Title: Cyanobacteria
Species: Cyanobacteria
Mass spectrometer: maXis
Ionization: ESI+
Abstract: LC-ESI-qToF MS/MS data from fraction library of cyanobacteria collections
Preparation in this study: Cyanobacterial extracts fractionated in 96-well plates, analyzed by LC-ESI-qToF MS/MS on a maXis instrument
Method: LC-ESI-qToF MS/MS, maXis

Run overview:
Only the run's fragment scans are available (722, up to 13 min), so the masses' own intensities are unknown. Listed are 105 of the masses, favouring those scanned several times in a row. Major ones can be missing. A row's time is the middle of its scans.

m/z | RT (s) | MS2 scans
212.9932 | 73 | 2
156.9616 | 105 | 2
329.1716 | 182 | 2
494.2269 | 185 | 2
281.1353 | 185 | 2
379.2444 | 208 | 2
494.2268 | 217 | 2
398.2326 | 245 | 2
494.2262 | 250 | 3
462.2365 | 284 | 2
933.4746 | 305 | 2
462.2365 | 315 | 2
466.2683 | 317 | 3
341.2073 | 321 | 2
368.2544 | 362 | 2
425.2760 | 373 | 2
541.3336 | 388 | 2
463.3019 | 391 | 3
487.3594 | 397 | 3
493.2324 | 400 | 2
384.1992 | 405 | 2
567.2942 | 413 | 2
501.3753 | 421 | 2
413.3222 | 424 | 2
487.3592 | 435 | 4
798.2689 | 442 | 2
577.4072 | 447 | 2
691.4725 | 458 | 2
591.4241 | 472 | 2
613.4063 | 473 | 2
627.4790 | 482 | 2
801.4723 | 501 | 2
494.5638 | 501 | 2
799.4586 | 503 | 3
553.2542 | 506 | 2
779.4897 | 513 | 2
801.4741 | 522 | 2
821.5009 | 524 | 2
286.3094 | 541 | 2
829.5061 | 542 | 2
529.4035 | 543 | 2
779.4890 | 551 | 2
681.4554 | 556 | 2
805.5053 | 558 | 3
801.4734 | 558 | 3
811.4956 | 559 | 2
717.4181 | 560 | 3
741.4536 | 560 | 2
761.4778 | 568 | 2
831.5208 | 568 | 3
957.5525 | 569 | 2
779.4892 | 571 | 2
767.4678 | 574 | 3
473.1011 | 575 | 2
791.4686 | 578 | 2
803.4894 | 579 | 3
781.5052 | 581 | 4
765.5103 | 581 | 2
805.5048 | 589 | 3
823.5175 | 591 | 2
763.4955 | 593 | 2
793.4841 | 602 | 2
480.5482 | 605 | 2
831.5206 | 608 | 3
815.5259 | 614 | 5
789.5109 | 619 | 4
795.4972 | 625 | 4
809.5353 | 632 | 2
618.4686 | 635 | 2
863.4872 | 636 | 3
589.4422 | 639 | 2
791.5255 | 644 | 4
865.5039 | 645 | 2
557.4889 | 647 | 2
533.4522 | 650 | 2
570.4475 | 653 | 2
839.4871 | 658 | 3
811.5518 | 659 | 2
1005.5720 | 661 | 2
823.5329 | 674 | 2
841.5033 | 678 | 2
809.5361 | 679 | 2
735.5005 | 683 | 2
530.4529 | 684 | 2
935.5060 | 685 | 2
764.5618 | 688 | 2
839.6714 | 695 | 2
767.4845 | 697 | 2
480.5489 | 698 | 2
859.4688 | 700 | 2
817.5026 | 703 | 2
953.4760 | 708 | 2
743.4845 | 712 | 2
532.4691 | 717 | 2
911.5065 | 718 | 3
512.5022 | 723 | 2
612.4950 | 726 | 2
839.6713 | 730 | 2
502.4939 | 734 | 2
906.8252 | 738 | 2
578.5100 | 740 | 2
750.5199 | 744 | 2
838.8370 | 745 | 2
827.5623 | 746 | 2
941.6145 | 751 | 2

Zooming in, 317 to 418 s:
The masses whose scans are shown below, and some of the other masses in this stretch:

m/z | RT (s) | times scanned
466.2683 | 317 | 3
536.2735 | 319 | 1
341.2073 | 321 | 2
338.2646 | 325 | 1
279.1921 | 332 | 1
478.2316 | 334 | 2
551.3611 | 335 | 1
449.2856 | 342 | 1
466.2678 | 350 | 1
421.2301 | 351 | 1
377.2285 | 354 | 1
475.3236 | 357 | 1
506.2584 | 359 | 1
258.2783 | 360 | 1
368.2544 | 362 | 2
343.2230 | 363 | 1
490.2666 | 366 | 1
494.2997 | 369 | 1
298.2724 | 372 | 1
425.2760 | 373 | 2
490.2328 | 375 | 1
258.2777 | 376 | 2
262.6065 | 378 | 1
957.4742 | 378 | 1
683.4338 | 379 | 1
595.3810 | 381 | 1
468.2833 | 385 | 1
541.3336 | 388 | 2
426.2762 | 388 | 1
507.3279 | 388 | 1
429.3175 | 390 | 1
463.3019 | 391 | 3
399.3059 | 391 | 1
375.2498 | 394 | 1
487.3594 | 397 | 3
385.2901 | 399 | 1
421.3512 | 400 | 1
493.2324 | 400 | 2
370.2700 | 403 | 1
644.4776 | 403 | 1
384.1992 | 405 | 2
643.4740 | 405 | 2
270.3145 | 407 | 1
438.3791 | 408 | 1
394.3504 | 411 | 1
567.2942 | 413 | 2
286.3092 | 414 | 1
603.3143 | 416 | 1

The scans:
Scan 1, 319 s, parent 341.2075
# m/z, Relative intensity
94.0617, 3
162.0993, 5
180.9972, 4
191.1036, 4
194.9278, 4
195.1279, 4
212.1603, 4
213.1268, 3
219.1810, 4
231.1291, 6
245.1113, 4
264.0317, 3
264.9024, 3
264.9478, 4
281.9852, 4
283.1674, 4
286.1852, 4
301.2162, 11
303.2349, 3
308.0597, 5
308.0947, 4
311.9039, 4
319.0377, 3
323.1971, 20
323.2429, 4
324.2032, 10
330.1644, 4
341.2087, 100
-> Best ion formula, uncertain: C20H30NaO3+. Another ion of the same compound would help confirm this.

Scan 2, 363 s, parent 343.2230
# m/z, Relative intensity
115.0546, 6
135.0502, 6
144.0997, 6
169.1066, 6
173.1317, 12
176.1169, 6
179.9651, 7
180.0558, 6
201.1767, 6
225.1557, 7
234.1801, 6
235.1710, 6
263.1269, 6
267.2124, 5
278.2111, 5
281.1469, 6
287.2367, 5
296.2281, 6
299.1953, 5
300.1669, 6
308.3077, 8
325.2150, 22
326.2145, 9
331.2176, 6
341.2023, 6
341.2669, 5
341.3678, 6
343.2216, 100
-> Best ion formula, uncertain: C20H32NaO3+. This scan alone may not settle the call.

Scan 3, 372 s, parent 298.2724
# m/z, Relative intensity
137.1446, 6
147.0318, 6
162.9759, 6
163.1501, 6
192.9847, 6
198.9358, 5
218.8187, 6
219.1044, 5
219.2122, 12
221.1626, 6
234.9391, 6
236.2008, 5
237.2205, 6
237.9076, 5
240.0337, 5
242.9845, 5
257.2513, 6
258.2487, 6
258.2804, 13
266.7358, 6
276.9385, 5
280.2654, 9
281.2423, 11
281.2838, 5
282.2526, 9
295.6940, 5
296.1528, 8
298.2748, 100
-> Best ion formula, uncertain: C18H36NO2+.

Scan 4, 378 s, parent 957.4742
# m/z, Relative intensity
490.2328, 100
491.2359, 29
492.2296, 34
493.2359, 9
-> Best ion formula, uncertain: C50H76Cl2N2NaO10+. Another ion of the same compound would help confirm this.

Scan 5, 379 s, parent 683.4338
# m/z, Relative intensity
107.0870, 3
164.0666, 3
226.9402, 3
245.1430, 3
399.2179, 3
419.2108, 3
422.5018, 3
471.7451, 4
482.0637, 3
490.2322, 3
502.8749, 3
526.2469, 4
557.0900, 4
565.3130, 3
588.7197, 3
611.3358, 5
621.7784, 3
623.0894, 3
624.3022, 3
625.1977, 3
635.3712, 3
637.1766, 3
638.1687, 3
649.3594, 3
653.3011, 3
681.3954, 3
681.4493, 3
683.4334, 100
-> Best ion formula, uncertain: C35H64NaO11+. Another ion of the same compound would help confirm this.

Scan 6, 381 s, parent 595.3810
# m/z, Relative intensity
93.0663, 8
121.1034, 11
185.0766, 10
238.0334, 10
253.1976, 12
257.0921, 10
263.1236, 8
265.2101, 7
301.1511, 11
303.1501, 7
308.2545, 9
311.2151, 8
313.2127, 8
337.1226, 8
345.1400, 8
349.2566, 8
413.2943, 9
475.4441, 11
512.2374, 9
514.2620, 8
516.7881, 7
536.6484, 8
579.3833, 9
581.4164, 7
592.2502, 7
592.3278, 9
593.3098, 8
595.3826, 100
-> Best ion formula, uncertain: C31H56NaO9+. Another ion of the same compound would help confirm this.

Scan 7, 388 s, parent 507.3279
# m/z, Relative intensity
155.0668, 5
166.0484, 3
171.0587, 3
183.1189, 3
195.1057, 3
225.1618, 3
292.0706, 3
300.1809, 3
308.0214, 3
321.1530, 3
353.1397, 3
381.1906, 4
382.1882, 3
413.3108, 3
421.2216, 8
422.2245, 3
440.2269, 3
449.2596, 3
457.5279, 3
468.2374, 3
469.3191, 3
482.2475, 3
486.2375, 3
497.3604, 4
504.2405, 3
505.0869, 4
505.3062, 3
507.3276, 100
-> Best ion formula, uncertain: C29H47O7+. This scan alone may not settle the call.

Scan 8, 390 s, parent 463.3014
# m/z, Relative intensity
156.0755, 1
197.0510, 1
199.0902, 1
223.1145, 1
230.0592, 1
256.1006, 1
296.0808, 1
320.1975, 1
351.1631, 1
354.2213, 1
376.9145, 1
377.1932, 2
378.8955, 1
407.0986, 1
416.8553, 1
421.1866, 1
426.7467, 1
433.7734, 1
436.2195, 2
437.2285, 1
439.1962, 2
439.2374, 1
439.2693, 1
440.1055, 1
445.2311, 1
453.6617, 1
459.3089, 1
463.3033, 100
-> Best ion formula, uncertain: C25H44NaO6+. Another ion of the same compound would help confirm this.

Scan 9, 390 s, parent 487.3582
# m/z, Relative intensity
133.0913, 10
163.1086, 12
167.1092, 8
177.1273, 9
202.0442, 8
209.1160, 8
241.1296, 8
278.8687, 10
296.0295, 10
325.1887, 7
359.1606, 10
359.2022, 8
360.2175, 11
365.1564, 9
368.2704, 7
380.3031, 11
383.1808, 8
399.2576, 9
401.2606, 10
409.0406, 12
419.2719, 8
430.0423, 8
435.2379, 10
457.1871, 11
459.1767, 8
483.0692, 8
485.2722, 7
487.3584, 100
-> Best ion formula, uncertain: C25H52NaO7+. Another ion of the same compound would help confirm this.

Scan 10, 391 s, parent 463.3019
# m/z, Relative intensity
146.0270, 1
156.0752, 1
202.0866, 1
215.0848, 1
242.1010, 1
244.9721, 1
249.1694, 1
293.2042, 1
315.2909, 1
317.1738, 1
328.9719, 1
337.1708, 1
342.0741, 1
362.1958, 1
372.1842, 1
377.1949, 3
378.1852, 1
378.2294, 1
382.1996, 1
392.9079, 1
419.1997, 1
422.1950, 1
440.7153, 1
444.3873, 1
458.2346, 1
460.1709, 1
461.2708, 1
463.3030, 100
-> Best ion formula, uncertain: C25H44NaO6+. Another ion of the same compound would help confirm this.

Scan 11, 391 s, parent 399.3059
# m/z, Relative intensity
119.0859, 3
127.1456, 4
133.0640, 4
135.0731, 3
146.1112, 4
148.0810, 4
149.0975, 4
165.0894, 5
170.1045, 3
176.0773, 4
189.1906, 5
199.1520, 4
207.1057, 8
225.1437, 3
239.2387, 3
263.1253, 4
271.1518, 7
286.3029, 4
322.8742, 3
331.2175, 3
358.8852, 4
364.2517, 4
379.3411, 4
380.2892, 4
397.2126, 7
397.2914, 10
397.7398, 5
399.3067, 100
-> Best ion formula, uncertain: C21H44NaO5+. Another ion of the same compound would help confirm this.

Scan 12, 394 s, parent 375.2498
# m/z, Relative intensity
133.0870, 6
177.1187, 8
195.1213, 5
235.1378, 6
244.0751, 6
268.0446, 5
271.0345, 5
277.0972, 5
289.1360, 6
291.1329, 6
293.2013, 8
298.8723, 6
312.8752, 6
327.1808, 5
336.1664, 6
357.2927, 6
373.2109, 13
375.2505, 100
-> Best ion formula, uncertain: C21H36NaO4+. Another ion of the same compound would help confirm this.

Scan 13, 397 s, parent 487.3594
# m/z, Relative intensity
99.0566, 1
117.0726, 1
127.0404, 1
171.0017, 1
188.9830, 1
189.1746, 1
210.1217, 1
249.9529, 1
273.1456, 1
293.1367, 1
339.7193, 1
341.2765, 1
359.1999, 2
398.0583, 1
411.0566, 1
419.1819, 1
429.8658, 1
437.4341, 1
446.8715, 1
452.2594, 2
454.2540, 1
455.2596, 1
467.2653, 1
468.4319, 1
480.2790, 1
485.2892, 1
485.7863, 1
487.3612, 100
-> Best ion formula, uncertain: C25H52NaO7+. Another ion of the same compound would help confirm this.

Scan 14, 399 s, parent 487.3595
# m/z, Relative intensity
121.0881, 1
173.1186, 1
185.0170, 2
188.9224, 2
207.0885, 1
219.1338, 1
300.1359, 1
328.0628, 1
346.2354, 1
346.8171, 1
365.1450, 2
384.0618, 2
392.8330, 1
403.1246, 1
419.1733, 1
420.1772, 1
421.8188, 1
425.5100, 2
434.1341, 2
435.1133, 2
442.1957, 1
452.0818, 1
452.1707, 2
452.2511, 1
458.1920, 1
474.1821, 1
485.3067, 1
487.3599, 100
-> Best ion formula, uncertain: C25H52NaO7+. Another ion of the same compound would help confirm this.

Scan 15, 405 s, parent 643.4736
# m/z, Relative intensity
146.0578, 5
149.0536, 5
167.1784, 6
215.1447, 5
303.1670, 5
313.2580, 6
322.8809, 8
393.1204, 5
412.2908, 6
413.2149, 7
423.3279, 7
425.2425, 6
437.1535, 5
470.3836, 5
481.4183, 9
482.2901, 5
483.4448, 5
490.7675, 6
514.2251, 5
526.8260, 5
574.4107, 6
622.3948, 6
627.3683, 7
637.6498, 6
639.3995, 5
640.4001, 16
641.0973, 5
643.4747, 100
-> Best ion formula, uncertain: C34H68NaO9+. Another ion of the same compound would help confirm this.

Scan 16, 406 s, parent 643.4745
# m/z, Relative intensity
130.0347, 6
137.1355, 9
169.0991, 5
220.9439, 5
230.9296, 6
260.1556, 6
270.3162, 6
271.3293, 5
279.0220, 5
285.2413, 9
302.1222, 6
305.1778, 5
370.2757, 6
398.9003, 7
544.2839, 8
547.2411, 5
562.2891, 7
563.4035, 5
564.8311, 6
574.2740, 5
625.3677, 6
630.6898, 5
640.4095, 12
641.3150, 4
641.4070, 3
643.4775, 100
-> Best ion formula, uncertain: C34H68NaO9+. Another ion of the same compound would help confirm this.

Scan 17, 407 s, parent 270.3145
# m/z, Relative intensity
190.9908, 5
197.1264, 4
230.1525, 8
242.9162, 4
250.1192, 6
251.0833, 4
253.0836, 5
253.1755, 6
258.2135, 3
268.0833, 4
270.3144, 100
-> Best ion formula, uncertain: C18H40N+. This scan alone may not settle the call.

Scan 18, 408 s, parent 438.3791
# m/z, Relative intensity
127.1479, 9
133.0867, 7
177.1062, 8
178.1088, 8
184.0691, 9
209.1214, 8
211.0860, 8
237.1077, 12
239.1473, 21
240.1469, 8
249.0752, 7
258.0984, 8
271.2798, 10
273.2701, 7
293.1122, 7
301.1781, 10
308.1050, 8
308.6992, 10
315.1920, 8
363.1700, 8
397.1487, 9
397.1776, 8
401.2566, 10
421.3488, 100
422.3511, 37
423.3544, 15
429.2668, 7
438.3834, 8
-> Composition C23H52NO6+; not identified further. This scan alone may not settle the call.
Peak assignments: 127.1479: C9H19+ | 178.1088: C7H16NO4+ | 239.1473: C10H23O6+ | 421.3488: C23H49O6+ | 438.3834: precursor

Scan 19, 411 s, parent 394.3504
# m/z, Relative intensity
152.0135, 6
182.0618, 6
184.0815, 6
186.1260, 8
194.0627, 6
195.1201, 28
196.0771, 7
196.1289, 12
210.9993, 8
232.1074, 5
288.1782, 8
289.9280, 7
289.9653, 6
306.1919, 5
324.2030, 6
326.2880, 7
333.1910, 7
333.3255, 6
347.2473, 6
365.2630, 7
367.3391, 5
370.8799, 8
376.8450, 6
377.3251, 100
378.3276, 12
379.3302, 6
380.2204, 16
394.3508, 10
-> Best ion formula, uncertain: C21H48NO5+. This scan alone may not settle the call.
Chance of each structure for C21H44O5 [M+NH4]+: 2-[2-[2-(2-tridecoxyethoxy)ethoxy]ethoxy]ethanol, CCCCCCCCCCCCCOCCOCCOCCOCCO, p=0.24 | something else, p=0.76
Peak assignments: 377.3251: C21H45O5+ | 394.3508: precursor

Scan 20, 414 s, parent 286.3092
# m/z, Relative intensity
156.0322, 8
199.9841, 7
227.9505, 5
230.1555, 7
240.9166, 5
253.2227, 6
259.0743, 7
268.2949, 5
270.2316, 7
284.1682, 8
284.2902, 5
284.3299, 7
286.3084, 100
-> Best ion formula, uncertain: C18H40NO+. This scan alone may not settle the call.

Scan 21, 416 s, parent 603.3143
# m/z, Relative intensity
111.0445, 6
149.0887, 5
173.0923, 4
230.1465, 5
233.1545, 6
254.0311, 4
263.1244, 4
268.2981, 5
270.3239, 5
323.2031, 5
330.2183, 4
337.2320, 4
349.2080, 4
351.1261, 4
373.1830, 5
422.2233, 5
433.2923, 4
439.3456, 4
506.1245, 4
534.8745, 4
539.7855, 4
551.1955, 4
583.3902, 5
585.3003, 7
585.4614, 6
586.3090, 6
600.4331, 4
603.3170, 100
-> Best ion formula, uncertain: C31H48NaO10+.

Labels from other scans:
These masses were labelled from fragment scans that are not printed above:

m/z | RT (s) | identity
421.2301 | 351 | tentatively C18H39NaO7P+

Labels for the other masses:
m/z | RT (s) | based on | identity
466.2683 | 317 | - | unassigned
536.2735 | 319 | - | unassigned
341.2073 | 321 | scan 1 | tentatively C20H30NaO3+
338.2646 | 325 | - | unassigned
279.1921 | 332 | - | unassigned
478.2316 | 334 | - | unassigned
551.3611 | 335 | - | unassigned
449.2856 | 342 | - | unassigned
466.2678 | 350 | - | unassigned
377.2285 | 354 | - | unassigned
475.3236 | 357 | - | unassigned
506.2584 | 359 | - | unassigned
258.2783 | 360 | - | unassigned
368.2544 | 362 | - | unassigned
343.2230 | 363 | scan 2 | tentatively C20H32NaO3+
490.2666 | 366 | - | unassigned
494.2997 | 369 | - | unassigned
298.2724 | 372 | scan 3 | tentatively C18H36NO2+
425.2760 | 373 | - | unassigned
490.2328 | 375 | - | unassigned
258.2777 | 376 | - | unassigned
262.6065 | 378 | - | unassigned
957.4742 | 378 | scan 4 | tentatively C50H76Cl2N2NaO10+
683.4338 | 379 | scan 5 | tentatively C35H64NaO11+
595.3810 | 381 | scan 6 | tentatively C31H56NaO9+
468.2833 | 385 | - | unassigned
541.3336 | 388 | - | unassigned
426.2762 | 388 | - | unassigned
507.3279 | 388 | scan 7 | tentatively C29H47O7+
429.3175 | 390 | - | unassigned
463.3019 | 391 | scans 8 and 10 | tentatively C25H44NaO6+
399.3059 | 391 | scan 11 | tentatively C21H44NaO5+
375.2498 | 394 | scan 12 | tentatively C21H36NaO4+
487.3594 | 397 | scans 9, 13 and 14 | tentatively C25H52NaO7+
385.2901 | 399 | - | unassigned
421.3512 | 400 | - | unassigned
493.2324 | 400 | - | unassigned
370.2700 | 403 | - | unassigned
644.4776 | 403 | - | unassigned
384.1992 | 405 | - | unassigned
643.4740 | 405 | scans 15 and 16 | tentatively C34H68NaO9+
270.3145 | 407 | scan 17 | tentatively C18H40N+
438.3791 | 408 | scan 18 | probably C23H52NO6+
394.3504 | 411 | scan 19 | tentatively C21H48NO5+
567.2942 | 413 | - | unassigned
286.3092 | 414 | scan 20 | tentatively C18H40NO+
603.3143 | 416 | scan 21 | tentatively C31H48NaO10+